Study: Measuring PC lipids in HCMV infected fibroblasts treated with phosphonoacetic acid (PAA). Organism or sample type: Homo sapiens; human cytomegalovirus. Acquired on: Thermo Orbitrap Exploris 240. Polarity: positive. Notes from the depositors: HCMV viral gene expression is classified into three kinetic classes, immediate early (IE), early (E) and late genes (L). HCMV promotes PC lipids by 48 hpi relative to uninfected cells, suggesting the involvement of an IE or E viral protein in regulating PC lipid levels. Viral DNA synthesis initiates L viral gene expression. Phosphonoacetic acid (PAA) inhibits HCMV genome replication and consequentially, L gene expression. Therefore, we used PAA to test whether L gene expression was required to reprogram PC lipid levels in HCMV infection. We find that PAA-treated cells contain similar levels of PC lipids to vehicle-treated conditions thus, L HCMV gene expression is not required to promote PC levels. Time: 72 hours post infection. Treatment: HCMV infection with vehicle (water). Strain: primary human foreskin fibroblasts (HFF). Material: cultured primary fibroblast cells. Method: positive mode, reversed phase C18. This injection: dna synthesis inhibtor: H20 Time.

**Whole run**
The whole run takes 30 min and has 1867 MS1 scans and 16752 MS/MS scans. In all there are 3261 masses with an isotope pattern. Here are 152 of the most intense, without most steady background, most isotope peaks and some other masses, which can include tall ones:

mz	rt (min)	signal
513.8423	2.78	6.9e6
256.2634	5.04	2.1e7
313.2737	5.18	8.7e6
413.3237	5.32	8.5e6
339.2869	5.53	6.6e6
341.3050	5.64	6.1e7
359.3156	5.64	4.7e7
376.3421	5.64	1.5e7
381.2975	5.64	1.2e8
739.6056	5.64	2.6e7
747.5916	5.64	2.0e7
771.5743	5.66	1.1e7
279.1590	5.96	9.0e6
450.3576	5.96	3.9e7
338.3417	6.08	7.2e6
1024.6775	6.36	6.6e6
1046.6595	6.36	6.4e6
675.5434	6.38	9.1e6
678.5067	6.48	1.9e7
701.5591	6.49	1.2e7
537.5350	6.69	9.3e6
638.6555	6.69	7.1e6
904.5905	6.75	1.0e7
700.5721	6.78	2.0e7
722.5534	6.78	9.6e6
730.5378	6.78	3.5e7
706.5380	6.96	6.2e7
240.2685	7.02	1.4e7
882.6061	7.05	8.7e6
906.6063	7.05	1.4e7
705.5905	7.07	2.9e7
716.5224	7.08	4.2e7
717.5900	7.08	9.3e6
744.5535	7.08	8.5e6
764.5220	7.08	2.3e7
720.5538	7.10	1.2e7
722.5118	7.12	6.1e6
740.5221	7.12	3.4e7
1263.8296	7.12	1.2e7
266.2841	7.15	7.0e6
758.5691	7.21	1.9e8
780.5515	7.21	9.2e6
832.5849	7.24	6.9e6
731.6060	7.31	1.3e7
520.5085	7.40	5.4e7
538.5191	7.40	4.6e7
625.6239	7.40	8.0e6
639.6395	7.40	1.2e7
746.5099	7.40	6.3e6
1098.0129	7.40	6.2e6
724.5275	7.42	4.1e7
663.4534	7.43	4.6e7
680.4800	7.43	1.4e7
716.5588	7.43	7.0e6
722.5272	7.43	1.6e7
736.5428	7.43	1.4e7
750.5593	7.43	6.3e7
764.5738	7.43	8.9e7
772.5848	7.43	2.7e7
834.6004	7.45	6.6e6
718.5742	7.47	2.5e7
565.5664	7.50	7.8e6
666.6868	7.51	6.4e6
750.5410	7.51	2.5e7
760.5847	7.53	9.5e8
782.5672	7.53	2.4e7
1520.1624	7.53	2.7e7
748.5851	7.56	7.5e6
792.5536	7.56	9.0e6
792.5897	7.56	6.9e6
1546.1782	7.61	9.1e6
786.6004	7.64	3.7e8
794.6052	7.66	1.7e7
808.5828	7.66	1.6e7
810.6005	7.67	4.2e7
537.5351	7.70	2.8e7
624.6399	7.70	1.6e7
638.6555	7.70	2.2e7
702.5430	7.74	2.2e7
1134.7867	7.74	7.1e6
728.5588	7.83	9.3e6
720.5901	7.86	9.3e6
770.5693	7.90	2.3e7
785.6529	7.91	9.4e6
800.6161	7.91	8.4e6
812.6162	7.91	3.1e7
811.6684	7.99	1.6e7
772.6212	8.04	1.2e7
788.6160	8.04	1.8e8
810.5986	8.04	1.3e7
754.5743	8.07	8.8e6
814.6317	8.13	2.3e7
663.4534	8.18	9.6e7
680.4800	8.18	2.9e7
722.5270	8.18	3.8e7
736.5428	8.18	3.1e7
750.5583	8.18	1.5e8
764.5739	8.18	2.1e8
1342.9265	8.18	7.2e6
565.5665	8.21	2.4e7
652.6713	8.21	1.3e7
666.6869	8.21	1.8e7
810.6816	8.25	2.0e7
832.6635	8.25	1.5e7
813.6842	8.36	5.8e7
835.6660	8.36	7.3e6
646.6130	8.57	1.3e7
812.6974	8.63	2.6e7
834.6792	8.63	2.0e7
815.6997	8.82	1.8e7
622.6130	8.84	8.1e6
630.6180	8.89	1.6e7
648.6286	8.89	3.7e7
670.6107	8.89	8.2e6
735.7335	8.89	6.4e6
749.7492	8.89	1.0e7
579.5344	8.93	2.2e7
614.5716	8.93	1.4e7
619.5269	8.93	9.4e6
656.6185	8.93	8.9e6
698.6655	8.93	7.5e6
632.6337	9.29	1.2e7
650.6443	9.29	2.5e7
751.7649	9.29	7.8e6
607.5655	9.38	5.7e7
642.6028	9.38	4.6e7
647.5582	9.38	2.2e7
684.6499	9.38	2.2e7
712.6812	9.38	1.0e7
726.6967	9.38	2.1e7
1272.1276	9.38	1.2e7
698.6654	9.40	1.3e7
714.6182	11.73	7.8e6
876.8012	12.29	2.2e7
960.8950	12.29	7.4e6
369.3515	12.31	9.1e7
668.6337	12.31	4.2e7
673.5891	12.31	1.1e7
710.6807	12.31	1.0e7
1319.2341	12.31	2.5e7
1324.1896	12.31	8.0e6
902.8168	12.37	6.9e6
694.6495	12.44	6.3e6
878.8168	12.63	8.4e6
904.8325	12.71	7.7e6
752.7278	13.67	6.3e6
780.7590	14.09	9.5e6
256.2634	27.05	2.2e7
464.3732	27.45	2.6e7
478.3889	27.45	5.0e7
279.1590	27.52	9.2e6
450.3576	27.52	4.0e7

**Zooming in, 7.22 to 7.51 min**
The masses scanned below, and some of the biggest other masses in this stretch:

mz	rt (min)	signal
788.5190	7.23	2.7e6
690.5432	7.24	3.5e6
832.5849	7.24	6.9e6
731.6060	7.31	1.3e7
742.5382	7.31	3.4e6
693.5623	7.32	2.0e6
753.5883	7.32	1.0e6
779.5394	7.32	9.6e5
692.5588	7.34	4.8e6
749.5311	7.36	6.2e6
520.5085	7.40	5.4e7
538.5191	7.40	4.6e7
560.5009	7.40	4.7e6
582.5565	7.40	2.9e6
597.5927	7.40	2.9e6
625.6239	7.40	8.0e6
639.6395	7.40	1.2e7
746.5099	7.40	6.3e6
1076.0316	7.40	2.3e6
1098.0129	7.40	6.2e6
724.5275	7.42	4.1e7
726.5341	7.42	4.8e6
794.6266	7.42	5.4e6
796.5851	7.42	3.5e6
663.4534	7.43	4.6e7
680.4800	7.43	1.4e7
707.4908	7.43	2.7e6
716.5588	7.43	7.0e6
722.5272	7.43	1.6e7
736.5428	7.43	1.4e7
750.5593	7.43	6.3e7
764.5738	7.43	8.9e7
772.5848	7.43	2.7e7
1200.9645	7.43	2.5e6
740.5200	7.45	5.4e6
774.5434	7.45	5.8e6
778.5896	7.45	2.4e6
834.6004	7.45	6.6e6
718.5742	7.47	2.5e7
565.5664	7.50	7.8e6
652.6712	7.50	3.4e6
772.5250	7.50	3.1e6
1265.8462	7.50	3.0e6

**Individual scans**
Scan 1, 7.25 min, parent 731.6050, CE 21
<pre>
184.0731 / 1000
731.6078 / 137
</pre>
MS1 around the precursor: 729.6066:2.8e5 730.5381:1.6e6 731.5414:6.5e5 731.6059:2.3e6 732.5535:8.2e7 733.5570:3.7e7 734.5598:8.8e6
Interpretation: Ion formula C41H84N2O6P+; adduct and structure open.
Peaks: 184.0731 = C5H15NO4P+; 731.6078 = C41H84N2O6P+ precursor

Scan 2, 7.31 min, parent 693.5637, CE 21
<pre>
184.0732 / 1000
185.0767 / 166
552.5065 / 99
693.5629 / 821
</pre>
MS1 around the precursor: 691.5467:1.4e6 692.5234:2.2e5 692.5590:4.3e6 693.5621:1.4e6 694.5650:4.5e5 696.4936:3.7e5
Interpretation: [M+H]+ of PC O-30:0, C38H78NO7P. The selected precursor is its M+1 isotope peak.

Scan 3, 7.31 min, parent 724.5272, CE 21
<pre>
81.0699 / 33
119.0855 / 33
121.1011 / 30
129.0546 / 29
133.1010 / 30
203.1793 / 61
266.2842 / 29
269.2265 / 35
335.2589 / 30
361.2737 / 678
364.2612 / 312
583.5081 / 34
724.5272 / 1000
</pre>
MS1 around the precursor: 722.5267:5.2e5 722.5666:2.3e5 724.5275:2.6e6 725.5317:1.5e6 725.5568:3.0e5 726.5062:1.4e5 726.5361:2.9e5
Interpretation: Ion formula C41H75NO7P+; adduct and structure open.
Peaks: 81.0699 = C6H9+; 119.0855 = C9H11+; 121.1011 = C9H13+; 129.0546 = C6H9O3+; 133.1010 = C10H13+; 203.1793 = C15H23+; 266.2842 = C18H36N+; 269.2265 = C20H29+; 335.2589 = C21H35O3+; 361.2737 = C23H37O3+; 364.2612 = C18H39NO4P+; 583.5081 = C39H67O3+; 724.5272 = C41H75NO7P+ precursor

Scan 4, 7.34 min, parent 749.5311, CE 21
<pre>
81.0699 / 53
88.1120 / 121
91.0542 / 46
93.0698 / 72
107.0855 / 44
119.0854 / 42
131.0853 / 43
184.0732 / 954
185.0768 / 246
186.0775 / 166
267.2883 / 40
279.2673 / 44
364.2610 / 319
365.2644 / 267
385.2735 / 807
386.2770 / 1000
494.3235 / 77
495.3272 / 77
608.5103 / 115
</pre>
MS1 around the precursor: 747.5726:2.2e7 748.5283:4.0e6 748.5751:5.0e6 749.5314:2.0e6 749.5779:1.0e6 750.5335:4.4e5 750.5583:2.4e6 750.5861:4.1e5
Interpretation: Ion formula C43H75NO7P+; adduct and structure open. Class: Glycerophospholipids. The selected precursor is its M+1 isotope peak.

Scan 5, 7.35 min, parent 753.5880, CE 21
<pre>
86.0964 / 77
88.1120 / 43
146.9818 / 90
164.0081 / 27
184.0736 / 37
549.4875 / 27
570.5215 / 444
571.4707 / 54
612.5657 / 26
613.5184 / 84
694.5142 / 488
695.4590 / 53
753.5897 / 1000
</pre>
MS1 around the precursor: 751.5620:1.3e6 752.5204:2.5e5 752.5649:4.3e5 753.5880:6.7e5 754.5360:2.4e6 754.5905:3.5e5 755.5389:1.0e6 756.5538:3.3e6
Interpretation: Ion formula C41H83N2NaO6P+; adduct and structure open. Class: Sphingolipids.
Peaks: 86.0964 = C5H12N+; 88.1120 = C5H14N+; 146.9818 = C2H5NaO4P+; 164.0081 = C2H8NNaO4P+; 570.5215 = C36H69NNaO2+; 694.5142 = C38H74NNaO6P+ loss of C3H9N; 753.5897 = C41H83N2NaO6P+ precursor

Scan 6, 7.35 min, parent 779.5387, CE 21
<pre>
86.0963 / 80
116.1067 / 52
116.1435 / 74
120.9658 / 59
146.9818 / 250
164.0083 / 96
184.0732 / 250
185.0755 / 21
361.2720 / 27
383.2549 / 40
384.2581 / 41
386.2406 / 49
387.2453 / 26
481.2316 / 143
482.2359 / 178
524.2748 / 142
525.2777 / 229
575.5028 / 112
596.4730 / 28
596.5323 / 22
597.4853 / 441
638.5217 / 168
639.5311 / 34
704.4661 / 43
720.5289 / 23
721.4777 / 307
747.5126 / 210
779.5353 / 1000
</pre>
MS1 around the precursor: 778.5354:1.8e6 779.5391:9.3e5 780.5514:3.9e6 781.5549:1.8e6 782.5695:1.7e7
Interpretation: Precursor loses CH4O to 747.5126. No formula scored well. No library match.

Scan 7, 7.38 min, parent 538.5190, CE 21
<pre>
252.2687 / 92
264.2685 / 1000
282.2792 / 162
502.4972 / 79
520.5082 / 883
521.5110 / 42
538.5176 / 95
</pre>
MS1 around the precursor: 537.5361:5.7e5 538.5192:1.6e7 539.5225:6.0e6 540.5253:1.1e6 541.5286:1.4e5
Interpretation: Lipid: Cer 18:1;O2/16:0 (C34H67NO3, [M+H]+).
Peaks: 252.2687 = C17H34N+; 264.2685 = C18H34N+; 282.2792 = C18H36NO+; 502.4972 = C34H64NO+ loss of 2 H2O; 520.5082 = C34H66NO2+ loss of H2O; 538.5176 = C34H68NO3+ precursor

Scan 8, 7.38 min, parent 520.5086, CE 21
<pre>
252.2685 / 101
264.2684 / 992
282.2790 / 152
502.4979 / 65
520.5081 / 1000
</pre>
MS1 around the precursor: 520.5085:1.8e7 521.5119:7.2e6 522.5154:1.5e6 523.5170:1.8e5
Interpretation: Appears at about the same time as scan 7, and together they fit one molecule, C34H67NO3, as [M+H]+ there and [M+H-H2O]+ here. The ion is then C34H66NO2+.
Peaks: 252.2685 = C17H34N+; 264.2684 = C18H34N+; 282.2790 = C18H36NO+; 502.4979 = C34H64NO+ loss of H2O; 520.5081 = C34H66NO2+ precursor

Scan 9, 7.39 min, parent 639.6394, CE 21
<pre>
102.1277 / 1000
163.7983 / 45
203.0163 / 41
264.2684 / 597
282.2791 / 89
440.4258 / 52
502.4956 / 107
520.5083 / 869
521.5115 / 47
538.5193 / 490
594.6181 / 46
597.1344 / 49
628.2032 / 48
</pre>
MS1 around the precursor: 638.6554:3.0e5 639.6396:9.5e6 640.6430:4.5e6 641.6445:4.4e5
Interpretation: Ranked ion formulas (unconfirmed): C40H83N2O3+ 0.70. Top candidate: [M+H]+ of C40H82N2O3. Assuming C40H83N2O3+: peaks explained: 594.6181 C39H80NO2+, 538.5193 C34H68NO3+, 282.2791 C18H36NO+, 264.2684 C18H34N+, 102.1277 C6H16N+. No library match.

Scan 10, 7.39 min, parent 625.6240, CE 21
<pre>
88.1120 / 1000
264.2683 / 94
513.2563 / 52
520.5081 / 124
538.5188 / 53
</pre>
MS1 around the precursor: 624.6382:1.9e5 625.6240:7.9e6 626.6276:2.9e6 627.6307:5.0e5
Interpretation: Formula only (level 4): C39H80N2O3, [M+H]+.
Peaks: 88.1120 = C5H14N+; 264.2683 = C18H34N+; 538.5188 = C34H68NO3+ loss of C5H13N

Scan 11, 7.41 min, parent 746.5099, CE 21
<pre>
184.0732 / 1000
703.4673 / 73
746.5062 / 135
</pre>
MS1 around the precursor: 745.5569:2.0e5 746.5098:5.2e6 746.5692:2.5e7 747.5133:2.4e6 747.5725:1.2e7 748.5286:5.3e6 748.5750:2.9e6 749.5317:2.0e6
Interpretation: Ion formula C41H74NNaO7P+; adduct and structure open. Class: Glycerophospholipids. This ion alone may not settle the call.
Peaks: 703.4673 = C39H69NaO7P+ loss of C2H5N; 746.5062 = C41H74NNaO7P+ precursor

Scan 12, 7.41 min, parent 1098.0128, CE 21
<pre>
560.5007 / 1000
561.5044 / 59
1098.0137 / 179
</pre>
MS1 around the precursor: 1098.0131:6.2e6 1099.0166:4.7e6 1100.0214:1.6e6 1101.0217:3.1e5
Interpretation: Elutes with scan 7, and the two masses fit one molecule, C34H67NO3, as [M+H]+ there and [2M+Na]+ here. The ion is then C68H134N2NaO6+.

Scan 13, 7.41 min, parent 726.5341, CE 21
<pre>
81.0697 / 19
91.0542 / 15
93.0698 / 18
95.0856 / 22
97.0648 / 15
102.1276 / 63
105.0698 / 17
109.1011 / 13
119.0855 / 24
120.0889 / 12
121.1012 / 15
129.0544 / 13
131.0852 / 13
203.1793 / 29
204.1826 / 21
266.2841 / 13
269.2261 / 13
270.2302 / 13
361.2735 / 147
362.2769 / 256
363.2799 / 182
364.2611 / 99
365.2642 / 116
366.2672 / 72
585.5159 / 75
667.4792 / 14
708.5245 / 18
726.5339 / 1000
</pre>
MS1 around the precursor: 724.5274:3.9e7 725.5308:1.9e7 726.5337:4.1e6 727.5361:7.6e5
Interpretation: Best ion formula, uncertain: C41H75NO7P+. The selected precursor is its M+2 isotope peak.

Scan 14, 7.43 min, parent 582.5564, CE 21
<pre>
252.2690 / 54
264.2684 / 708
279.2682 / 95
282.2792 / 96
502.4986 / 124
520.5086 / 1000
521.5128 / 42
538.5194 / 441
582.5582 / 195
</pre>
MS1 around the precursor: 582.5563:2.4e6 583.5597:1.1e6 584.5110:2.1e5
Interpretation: Ranked ion formulas (unconfirmed): C35H72N3O3+ 0.34. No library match.

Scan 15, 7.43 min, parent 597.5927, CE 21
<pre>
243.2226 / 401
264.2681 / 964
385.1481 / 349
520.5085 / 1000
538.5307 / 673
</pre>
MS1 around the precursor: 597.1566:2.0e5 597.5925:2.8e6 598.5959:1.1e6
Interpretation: Best ion formula, uncertain: C37H77N2O3+.
Peaks: 264.2681 = C18H34N+; 520.5085 = C34H66NO2+

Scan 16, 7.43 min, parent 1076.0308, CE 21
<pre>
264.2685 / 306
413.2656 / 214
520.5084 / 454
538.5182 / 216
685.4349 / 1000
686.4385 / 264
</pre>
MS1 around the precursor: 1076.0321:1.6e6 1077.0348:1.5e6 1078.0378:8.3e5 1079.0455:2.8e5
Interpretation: Comes out with scan 7, and together they fit one molecule, C34H67NO3, as [M+H]+ there and [2M+H]+ here. The ion is then C68H135N2O6+.

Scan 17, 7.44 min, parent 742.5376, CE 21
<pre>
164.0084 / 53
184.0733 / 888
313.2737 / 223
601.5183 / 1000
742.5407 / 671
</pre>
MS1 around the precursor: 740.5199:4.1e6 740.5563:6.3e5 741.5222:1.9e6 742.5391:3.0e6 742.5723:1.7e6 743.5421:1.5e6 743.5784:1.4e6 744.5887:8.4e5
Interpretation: Ion formula C41H77NO8P+; adduct and structure open.
Peaks: 184.0733 = C5H15NO4P+; 313.2737 = C19H37O3+; 601.5183 = C39H69O4+; 742.5407 = C41H77NO8P+ precursor

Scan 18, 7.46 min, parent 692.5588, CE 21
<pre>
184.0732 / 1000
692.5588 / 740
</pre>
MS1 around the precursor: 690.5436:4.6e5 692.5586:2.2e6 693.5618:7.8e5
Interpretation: [M+H]+ of PC O-30:0, C38H78NO7P.
Peaks: 184.0732 = C5H15NO4P+; 692.5588 = C38H79NO7P+ precursor

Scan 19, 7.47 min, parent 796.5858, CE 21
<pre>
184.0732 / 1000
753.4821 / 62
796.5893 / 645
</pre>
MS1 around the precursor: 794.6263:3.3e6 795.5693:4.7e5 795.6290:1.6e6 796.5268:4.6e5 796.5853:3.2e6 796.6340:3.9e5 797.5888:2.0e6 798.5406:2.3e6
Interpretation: Ion formula C45H83NO8P+; adduct and structure open.
Peaks: 184.0732 = C5H15NO4P+; 796.5893 = C45H83NO8P+ precursor

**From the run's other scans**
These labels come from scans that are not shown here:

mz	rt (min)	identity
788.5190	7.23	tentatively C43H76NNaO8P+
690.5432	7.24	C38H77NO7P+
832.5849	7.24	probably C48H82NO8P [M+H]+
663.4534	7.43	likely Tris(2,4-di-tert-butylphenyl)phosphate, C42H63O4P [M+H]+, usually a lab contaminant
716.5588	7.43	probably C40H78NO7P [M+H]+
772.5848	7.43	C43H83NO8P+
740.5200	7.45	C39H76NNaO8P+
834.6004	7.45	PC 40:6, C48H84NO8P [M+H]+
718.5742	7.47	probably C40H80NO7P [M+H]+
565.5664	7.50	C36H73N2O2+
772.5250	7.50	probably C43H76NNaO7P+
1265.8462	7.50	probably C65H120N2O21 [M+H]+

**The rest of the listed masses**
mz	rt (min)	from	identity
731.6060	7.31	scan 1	C41H84N2O6P+
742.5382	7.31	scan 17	C41H77NO8P+
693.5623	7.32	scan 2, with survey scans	probably an isotope peak of 692.5588
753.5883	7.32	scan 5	C41H83N2NaO6P+
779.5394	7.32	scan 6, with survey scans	probably an isotope peak of 778.5351
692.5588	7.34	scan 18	PC O-30:0, C38H78NO7P [M+H]+
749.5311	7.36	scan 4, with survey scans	probably an isotope peak of 748.5281
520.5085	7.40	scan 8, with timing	probably [M+H-H2O]+ of the molecule that gives 538.5191 (Cer 18:1;O2/16:0)
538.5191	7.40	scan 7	Cer 18:1;O2/16:0, C34H67NO3 [M+H]+
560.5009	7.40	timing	probably [M+Na]+ of the molecule that gives 538.5191 (Cer 18:1;O2/16:0)
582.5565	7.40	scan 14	no label
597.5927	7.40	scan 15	tentatively C37H77N2O3+
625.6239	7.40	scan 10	probably C39H80N2O3 [M+H]+
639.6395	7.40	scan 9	no label
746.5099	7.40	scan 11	probably C41H74NNaO7P+
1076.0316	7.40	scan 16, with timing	probably [2M+H]+ of the molecule that gives 538.5191 (Cer 18:1;O2/16:0)
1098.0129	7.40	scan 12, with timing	probably [2M+Na]+ of the molecule that gives 538.5191 (Cer 18:1;O2/16:0)
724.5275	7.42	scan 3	C41H75NO7P+
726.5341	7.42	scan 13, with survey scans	probably an isotope peak of 724.5275
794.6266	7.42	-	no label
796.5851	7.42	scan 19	C45H83NO8P+
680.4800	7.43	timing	probably [M+NH4]+ of the molecule that gives 663.4534 (likely Tris(2,4-di-tert-butylphenyl)phosphate), usually a lab contaminant
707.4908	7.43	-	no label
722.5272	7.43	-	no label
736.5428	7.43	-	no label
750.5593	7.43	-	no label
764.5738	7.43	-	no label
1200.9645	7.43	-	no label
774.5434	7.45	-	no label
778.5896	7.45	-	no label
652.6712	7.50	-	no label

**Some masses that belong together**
- At 7.40 min, 5 masses probably come from one molecule, Cer 18:1;O2/16:0 (C34H67NO3): 538.5191 [M+H]+, 560.5009 [M+Na]+, 520.5085 [M+H-H2O]+, 1076.0316 [2M+H]+ and 1098.0129 [2M+Na]+.
- At 7.43 min, 2 masses probably come from one molecule, likely Tris(2,4-di-tert-butylphenyl)phosphate (C42H63O4P), usually a lab contaminant: 663.4534 [M+H]+ and 680.4800 [M+NH4]+.